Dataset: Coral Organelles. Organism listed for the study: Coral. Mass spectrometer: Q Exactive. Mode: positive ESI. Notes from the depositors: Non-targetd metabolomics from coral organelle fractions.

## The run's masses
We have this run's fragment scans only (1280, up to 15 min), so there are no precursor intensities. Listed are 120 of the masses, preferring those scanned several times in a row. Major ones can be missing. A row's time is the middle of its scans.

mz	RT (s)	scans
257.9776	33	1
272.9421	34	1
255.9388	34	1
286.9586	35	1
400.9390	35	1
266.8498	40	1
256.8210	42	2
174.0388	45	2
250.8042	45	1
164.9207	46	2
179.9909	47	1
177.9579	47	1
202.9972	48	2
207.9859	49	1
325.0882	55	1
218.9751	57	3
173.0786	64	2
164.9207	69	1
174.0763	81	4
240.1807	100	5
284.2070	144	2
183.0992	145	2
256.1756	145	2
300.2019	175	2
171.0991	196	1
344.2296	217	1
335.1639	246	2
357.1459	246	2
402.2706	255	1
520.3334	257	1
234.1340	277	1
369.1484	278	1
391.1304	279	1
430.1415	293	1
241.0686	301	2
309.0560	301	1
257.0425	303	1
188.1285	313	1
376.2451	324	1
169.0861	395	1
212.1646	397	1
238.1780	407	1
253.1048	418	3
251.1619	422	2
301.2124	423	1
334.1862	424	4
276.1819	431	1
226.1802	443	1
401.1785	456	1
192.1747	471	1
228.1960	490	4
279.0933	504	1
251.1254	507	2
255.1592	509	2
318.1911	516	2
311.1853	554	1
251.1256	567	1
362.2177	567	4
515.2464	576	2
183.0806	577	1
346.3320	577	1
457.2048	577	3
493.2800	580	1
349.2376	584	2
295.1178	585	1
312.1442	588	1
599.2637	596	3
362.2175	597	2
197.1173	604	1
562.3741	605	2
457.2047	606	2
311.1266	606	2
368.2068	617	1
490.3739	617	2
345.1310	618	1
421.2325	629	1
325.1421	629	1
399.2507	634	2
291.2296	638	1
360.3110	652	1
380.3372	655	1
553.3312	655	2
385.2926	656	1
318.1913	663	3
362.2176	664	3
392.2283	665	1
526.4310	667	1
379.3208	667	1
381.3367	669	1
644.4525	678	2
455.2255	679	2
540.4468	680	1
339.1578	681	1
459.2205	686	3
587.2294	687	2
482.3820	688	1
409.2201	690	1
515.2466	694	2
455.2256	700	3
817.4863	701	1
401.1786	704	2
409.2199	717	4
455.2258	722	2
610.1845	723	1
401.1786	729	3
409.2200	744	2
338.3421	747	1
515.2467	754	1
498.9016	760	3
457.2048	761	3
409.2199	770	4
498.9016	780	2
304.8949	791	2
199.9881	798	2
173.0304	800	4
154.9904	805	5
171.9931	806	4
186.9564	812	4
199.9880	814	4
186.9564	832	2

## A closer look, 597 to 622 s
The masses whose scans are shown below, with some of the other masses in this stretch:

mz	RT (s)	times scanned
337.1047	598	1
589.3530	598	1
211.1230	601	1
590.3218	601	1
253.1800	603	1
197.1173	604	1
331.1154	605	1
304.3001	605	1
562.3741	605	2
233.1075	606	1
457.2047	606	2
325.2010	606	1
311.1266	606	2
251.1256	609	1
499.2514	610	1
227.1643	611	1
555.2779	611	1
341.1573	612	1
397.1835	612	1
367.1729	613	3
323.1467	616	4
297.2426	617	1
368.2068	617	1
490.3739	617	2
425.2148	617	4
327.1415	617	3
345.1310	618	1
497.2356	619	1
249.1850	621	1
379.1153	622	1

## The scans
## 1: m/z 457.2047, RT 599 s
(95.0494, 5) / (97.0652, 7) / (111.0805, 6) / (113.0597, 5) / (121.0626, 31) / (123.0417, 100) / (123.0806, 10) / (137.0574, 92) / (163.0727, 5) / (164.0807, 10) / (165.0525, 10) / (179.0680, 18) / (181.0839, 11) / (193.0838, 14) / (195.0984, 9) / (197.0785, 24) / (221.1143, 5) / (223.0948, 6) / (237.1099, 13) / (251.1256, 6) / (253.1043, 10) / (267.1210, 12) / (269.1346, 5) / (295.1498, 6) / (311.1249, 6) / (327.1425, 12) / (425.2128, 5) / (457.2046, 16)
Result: Likely formula C20H34O10 ([M+Na]+, ion C20H34NaO10+). (p = 0.84).
Peak assignments: 95.0494 C6H7O+ | 97.0652 C6H9O+ | 111.0805 C7H11O+ | 113.0597 C6H9O2+ | 121.0626 C6H10NaO+ | 137.0574 C6H10NaO2+ | 163.0727 C8H12NaO2+ | 165.0525 C7H10NaO3+ | 179.0680 C8H12NaO3+ | 181.0839 C8H14NaO3+ | 193.0838 C9H14NaO3+ | 197.0785 C8H14NaO4+ | 221.1143 C11H18NaO3+ | 223.0948 C10H16NaO4+ | 237.1099 C11H18NaO4+ | 251.1256 C12H20NaO4+ | 253.1043 C11H18NaO5+ | 267.1210 C12H20NaO5+ | 327.1425 C14H24NaO7+ | 457.2046 C20H34NaO10+ (precursor)

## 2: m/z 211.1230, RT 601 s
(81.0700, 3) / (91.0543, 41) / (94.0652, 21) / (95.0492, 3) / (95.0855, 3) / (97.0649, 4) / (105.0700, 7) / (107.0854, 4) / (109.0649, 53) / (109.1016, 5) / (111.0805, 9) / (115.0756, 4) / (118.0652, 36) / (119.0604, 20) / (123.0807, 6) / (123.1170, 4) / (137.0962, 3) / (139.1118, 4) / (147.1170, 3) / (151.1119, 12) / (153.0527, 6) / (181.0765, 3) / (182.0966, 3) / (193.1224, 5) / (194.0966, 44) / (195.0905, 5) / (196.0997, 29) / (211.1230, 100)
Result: Likely formula C14H14N2 ([M+H]+, ion C14H15N2+). (p = 0.93).
Peak assignments: 81.0700 C6H9+ | 91.0543 C7H7+ | 94.0652 C6H8N+ | 95.0855 C7H11+ | 105.0700 C8H9+ | 107.0854 C8H11+ | 118.0652 C8H8N+ | 119.0604 C7H7N2+ | 181.0765 C12H9N2+ | 182.0966 C13H12N+ | 194.0966 C14H12N+ | 196.0997 C13H12N2+• | 211.1230 C14H15N2+ (precursor)

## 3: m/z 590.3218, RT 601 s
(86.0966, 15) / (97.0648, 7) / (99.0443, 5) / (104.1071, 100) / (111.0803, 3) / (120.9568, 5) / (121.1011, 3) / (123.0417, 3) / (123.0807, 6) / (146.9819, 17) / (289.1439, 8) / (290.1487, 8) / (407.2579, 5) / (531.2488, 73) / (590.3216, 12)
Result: A weak lead: LPC 22:6, C30H50NO7P, [M+Na]+. (p = 0.66).
Peak assignments: 86.0966 C5H12N+ | 97.0648 C6H9O+ | 99.0443 C5H7O2+ | 104.1071 C5H14NO+ | 146.9819 C2H5NaO4P+ | 289.1439 C17H21O4+ | 290.1487 C11H26NNaO4P+ | 407.2579 C27H35O3+ | 531.2488 C27H41NaO7P+ | 590.3216 C30H50NNaO7P+ (precursor)

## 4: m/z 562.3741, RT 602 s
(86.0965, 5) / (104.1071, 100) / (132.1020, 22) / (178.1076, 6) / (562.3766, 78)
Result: Tentative composition C32H52NO7+. (p = 0.85).
Peak assignments: 86.0965 C5H12N+ | 104.1071 C5H14NO+ | 132.1020 C6H14NO2+ | 178.1076 C7H16NO4+ | 562.3766 C32H52NO7+ (precursor)

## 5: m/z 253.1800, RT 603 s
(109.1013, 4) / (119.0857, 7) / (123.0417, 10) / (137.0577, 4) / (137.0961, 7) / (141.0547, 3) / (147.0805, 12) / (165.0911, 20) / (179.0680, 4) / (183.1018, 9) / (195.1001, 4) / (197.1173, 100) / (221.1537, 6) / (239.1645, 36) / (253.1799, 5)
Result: Likely formula C15H24O3 ([M+H]+, ion C15H25O3+). (p = 0.89).
Peak assignments: 109.1013 C8H13+ | 119.0857 C9H11+ | 137.0961 C9H13O+ | 165.0911 C10H13O2+ | 183.1018 C10H15O3+ | 197.1173 C11H17O3+ | 221.1537 C14H21O2+ | 239.1645 C14H23O3+ | 253.1799 C15H25O3+ (precursor)

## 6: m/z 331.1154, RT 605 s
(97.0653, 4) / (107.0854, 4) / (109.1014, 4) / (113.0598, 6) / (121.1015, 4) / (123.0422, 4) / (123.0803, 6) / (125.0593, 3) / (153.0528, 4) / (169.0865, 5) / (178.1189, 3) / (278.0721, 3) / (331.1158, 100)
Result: Tentative composition C16H20NaO6+. (p = 0.83).
Chance of each structure for C16H20O6 [M+Na]+: diethyl 2-[(2,5-dimethoxyphenyl)methylidene]propanedioate, CCOC(=O)C(=Cc1cc(OC)ccc1OC)C(=O)OCC 34% | COc1ccc(C=CC(=O)OC2CCC(O)C2O)cc1OC 5% | CCCCC(=CC1=C(C)C(=O)C(OC)=C(OC)C1=O)C(=O)O 4% | other 57%
Peak assignments: 97.0653 C6H9O+ | 107.0854 C8H11+ | 109.1014 C8H13+ | 113.0598 C6H9O2+ | 121.1015 C9H13+ | 125.0593 C7H9O2+ | 153.0528 C6H10NaO3+ | 169.0865 C9H13O3+ | 331.1158 C16H20NaO6+ (precursor)

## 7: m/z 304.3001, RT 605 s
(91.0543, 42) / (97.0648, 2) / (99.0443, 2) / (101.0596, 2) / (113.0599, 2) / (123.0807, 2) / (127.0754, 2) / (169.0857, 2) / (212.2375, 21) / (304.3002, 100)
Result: [M]+ of C21H38N: Benzododecinium, CCCCCCCCCCCC[N+](C)(C)Cc1ccccc1, or an isomer much like it. (p = 0.90). Class: Benzene and substituted derivatives. This scan alone may not settle the call.
Peak assignments: 91.0543 C7H7+ | 212.2375 C14H30N+ | 304.3002 C21H38N+ (precursor)

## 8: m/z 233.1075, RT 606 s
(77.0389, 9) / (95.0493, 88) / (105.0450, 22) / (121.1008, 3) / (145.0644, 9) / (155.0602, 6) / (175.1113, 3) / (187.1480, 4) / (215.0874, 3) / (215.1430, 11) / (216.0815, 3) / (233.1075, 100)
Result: Likely formula C16H12N2 ([M+H]+, ion C16H13N2+).

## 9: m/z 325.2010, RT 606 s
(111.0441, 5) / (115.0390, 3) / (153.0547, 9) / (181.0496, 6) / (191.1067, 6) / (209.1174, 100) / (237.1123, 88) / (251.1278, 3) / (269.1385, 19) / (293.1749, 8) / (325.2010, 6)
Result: Likely formula C18H28O5 ([M+H]+, ion C18H29O5+). (p = 0.84).
Peak assignments: 111.0441 C6H7O2+ | 153.0547 C8H9O3+ | 181.0496 C9H9O4+ | 191.1067 C12H15O2+ | 209.1174 C12H17O3+ | 237.1123 C13H17O4+ | 269.1385 C14H21O5+ | 293.1749 C17H25O4+ | 325.2010 C18H29O5+ (precursor)

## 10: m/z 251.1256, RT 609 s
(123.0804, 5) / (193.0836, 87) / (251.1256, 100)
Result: Likely formula C12H20O4 ([M+Na]+, ion C12H20NaO4+). (p = 0.72).
Peak assignments: 193.0836 C9H14NaO3+ | 251.1256 C12H20NaO4+ (precursor)

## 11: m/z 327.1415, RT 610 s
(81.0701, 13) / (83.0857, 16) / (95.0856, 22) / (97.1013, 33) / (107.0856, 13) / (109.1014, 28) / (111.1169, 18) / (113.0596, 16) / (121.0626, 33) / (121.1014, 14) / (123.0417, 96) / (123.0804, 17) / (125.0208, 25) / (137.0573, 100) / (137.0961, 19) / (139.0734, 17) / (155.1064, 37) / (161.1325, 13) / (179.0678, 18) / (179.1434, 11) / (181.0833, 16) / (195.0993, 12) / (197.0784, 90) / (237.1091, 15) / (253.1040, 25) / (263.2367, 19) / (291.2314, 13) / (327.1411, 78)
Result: Tentative composition C14H24NaO7+. (p = 0.62).
Peak assignments: 81.0701 C6H9+ | 83.0857 C6H11+ | 95.0856 C7H11+ | 97.1013 C7H13+ | 107.0856 C8H11+ | 109.1014 C8H13+ | 111.1169 C8H15+ | 113.0596 C6H9O2+ | 121.0626 C6H10NaO+ | 121.1014 C9H13+ | 125.0208 C4H6NaO3+ | 137.0573 C6H10NaO2+ | 137.0961 C9H13O+ | 139.0734 C6H12NaO2+ | 155.1064 C9H15O2+ | 161.1325 C12H17+ | 179.0678 C8H12NaO3+ | 179.1434 C12H19O+ | 181.0833 C8H14NaO3+ | 195.0993 C9H16NaO3+ | 197.0784 C8H14NaO4+ | 237.1091 C11H18NaO4+ | 253.1040 C11H18NaO5+ | 327.1411 C14H24NaO7+ (precursor)

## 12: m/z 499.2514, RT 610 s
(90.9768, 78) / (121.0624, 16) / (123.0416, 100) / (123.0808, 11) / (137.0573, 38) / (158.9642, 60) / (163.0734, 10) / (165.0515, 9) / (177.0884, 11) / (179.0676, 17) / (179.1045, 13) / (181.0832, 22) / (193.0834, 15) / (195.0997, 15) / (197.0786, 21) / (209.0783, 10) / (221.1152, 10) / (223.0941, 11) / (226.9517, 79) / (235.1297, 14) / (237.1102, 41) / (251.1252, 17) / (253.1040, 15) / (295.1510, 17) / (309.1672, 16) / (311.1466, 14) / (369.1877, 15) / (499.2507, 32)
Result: Tentative composition C23H40NaO10+. (p = 0.75).
Peak assignments: 121.0624 C6H10NaO+ | 137.0573 C6H10NaO2+ | 163.0734 C8H12NaO2+ | 165.0515 C7H10NaO3+ | 177.0884 C9H14NaO2+ | 179.0676 C8H12NaO3+ | 179.1045 C9H16NaO2+ | 181.0832 C8H14NaO3+ | 193.0834 C9H14NaO3+ | 195.0997 C9H16NaO3+ | 197.0786 C8H14NaO4+ | 209.0783 C9H14NaO4+ | 221.1152 C11H18NaO3+ | 223.0941 C10H16NaO4+ | 237.1102 C11H18NaO4+ | 251.1252 C12H20NaO4+ | 253.1040 C11H18NaO5+ | 295.1510 C14H24NaO5+ | 309.1672 C15H26NaO5+ | 311.1466 C14H24NaO6+ | 369.1877 C17H30NaO7+ | 499.2507 C23H40NaO10+ (precursor)

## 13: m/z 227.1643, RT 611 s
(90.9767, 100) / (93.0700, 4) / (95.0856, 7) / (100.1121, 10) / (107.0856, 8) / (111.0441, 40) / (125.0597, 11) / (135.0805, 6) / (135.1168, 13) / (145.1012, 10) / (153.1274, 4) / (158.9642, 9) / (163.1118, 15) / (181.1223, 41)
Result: Tentative composition C13H23O3+. This spectrum alone may not be enough to confirm it. (p = 0.84).
Peak assignments: 95.0856 C7H11+ | 107.0856 C8H11+ | 111.0441 C6H7O2+ | 125.0597 C7H9O2+ | 135.1168 C10H15+ | 145.1012 C11H13+ | 163.1118 C11H15O+ | 181.1223 C11H17O2+

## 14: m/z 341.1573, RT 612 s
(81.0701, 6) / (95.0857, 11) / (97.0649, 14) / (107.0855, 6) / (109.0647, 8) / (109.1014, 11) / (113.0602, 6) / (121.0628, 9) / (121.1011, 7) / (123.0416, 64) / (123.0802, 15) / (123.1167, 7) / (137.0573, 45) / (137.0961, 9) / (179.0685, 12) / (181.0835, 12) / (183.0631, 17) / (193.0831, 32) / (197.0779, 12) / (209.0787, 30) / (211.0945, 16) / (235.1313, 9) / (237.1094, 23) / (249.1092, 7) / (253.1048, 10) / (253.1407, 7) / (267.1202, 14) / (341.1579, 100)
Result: Likely formula C15H26O7 ([M+Na]+, ion C15H26NaO7+). (p = 0.74).
Peak assignments: 81.0701 C6H9+ | 95.0857 C7H11+ | 97.0649 C6H9O+ | 107.0855 C8H11+ | 109.0647 C7H9O+ | 109.1014 C8H13+ | 113.0602 C6H9O2+ | 121.0628 C6H10NaO+ | 121.1011 C9H13+ | 123.1167 C9H15+ | 137.0573 C6H10NaO2+ | 137.0961 C9H13O+ | 179.0685 C8H12NaO3+ | 181.0835 C8H14NaO3+ | 183.0631 C7H12NaO4+ | 193.0831 C9H14NaO3+ | 197.0779 C8H14NaO4+ | 209.0787 C9H14NaO4+ | 211.0945 C9H16NaO4+ | 235.1313 C12H20NaO3+ | 237.1094 C11H18NaO4+ | 249.1092 C12H18NaO4+ | 253.1048 C11H18NaO5+ | 253.1407 C12H22NaO4+ | 267.1202 C12H20NaO5+ | 341.1579 C15H26NaO7+ (precursor)

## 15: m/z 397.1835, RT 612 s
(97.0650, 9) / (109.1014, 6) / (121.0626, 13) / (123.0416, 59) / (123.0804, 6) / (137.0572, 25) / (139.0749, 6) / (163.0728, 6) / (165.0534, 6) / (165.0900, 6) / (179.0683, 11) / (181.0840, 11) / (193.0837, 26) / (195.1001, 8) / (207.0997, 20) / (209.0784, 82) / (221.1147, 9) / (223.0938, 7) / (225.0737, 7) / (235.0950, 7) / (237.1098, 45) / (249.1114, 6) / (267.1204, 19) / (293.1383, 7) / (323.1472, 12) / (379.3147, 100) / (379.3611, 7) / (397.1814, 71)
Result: Likely formula C18H30O8 ([M+Na]+, ion C18H30NaO8+). (p = 0.88).
Peak assignments: 97.0650 C6H9O+ | 109.1014 C8H13+ | 121.0626 C6H10NaO+ | 137.0572 C6H10NaO2+ | 139.0749 C8H11O2+ | 163.0728 C8H12NaO2+ | 179.0683 C8H12NaO3+ | 181.0840 C8H14NaO3+ | 193.0837 C9H14NaO3+ | 195.1001 C9H16NaO3+ | 207.0997 C10H16NaO3+ | 209.0784 C9H14NaO4+ | 221.1147 C11H18NaO3+ | 223.0938 C10H16NaO4+ | 225.0737 C9H14NaO5+ | 235.0950 C11H16NaO4+ | 237.1098 C11H18NaO4+ | 267.1204 C12H20NaO5+ | 293.1383 C16H21O5+ | 323.1472 C15H24NaO6+ | 397.1814 C18H30NaO8+ (precursor)

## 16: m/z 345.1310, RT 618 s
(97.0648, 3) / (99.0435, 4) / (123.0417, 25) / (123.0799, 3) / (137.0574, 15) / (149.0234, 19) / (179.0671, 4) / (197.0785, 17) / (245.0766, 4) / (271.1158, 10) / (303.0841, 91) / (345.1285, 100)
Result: Mass differences fit C3H6 to 303.0841. Formula candidates: C17H20F3O4+ 0.09; C17H22NaO6+ 0.09.

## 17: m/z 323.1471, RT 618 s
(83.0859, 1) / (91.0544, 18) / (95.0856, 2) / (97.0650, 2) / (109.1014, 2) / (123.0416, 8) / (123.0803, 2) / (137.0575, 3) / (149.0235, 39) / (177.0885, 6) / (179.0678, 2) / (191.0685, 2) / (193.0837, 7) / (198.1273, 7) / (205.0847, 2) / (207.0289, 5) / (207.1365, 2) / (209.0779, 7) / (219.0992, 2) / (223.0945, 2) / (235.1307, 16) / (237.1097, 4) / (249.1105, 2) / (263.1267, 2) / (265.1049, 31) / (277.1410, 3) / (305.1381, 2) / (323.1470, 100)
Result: Likely formula C15H24O6 ([M+Na]+, ion C15H24NaO6+). (p = 0.83).
Peak assignments: 91.0544 C7H7+ | 95.0856 C7H11+ | 97.0650 C6H9O+ | 109.1014 C8H13+ | 137.0575 C6H10NaO2+ | 149.0235 C8H5O3+ | 177.0885 C9H14NaO2+ | 179.0678 C8H12NaO3+ | 191.0685 C9H12NaO3+ | 193.0837 C9H14NaO3+ | 205.0847 C10H14NaO3+ | 207.1365 C11H20NaO2+ | 209.0779 C9H14NaO4+ | 219.0992 C11H16NaO3+ | 223.0945 C10H16NaO4+ | 235.1307 C12H20NaO3+ | 237.1097 C11H18NaO4+ | 249.1105 C12H18NaO4+ | 265.1049 C12H18NaO5+ | 277.1410 C14H22NaO4+ | 323.1470 C15H24NaO6+ (precursor)

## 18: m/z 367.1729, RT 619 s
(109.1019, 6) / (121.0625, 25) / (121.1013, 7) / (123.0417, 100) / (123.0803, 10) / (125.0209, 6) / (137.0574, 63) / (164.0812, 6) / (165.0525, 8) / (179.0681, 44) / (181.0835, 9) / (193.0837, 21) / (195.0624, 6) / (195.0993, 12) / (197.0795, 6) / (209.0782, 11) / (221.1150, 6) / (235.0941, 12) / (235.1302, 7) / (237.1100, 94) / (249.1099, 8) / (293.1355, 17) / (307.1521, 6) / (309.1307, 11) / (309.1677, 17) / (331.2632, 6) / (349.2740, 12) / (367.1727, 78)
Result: Likely formula C17H28O7 ([M+Na]+, ion C17H28NaO7+). (p = 0.84).
Peak assignments: 109.1019 C8H13+ | 121.0625 C6H10NaO+ | 121.1013 C9H13+ | 125.0209 C4H6NaO3+ | 137.0574 C6H10NaO2+ | 165.0525 C7H10NaO3+ | 179.0681 C8H12NaO3+ | 181.0835 C8H14NaO3+ | 193.0837 C9H14NaO3+ | 195.0624 C8H12NaO4+ | 195.0993 C9H16NaO3+ | 197.0795 C8H14NaO4+ | 209.0782 C9H14NaO4+ | 221.1150 C11H18NaO3+ | 235.0941 C11H16NaO4+ | 235.1302 C12H20NaO3+ | 237.1100 C11H18NaO4+ | 249.1099 C12H18NaO4+ | 293.1355 C14H22NaO5+ | 307.1521 C15H24NaO5+ | 309.1307 C14H22NaO6+ | 309.1677 C15H26NaO5+ | 367.1727 C17H28NaO7+ (precursor)

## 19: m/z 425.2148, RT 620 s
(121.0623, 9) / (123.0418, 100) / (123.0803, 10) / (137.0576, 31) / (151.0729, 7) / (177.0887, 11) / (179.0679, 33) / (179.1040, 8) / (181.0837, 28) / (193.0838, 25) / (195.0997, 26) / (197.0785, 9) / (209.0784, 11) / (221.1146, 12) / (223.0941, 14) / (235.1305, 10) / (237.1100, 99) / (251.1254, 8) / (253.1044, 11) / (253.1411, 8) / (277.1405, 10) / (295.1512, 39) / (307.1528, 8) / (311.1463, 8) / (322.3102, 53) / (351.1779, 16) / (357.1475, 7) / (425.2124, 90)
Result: Unassigned.

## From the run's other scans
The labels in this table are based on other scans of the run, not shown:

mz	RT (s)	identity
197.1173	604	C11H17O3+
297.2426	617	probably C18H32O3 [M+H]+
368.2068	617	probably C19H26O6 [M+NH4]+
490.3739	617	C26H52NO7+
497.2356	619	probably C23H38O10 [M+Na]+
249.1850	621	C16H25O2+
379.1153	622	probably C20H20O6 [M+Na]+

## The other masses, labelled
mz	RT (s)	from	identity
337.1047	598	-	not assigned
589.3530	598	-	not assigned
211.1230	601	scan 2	probably C14H14N2 [M+H]+
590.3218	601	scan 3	tentatively LPC 22:6, C30H50NO7P [M+Na]+
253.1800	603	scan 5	probably C15H24O3 [M+H]+
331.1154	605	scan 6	tentatively C16H20NaO6+
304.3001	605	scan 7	likely Benzododecinium or an isomer, C21H38N [M]+, usually a lab contaminant
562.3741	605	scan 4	tentatively C32H52NO7+
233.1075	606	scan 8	probably C16H12N2 [M+H]+
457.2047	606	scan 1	probably C20H34O10 [M+Na]+
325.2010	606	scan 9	probably C18H28O5 [M+H]+
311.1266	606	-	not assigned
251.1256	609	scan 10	probably C12H20O4 [M+Na]+
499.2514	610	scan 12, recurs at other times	tentatively C23H40NaO10+ (perhaps background, or a peak's tail)
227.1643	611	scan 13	tentatively C13H23O3+
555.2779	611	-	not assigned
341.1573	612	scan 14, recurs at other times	probably C15H26O7 [M+Na]+ (perhaps background, or a peak's tail)
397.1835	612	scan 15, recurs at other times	probably C18H30O8 [M+Na]+ (perhaps background, or a peak's tail)
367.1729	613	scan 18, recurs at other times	probably C17H28O7 [M+Na]+ (perhaps background, or a peak's tail)
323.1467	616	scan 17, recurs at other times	probably C15H24O6 [M+Na]+ (perhaps background, or a peak's tail)
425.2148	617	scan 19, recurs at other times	not assigned (perhaps background, or a peak's tail)
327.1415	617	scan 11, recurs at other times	tentatively C14H24NaO7+ (perhaps background, or a peak's tail)
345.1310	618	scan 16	not assigned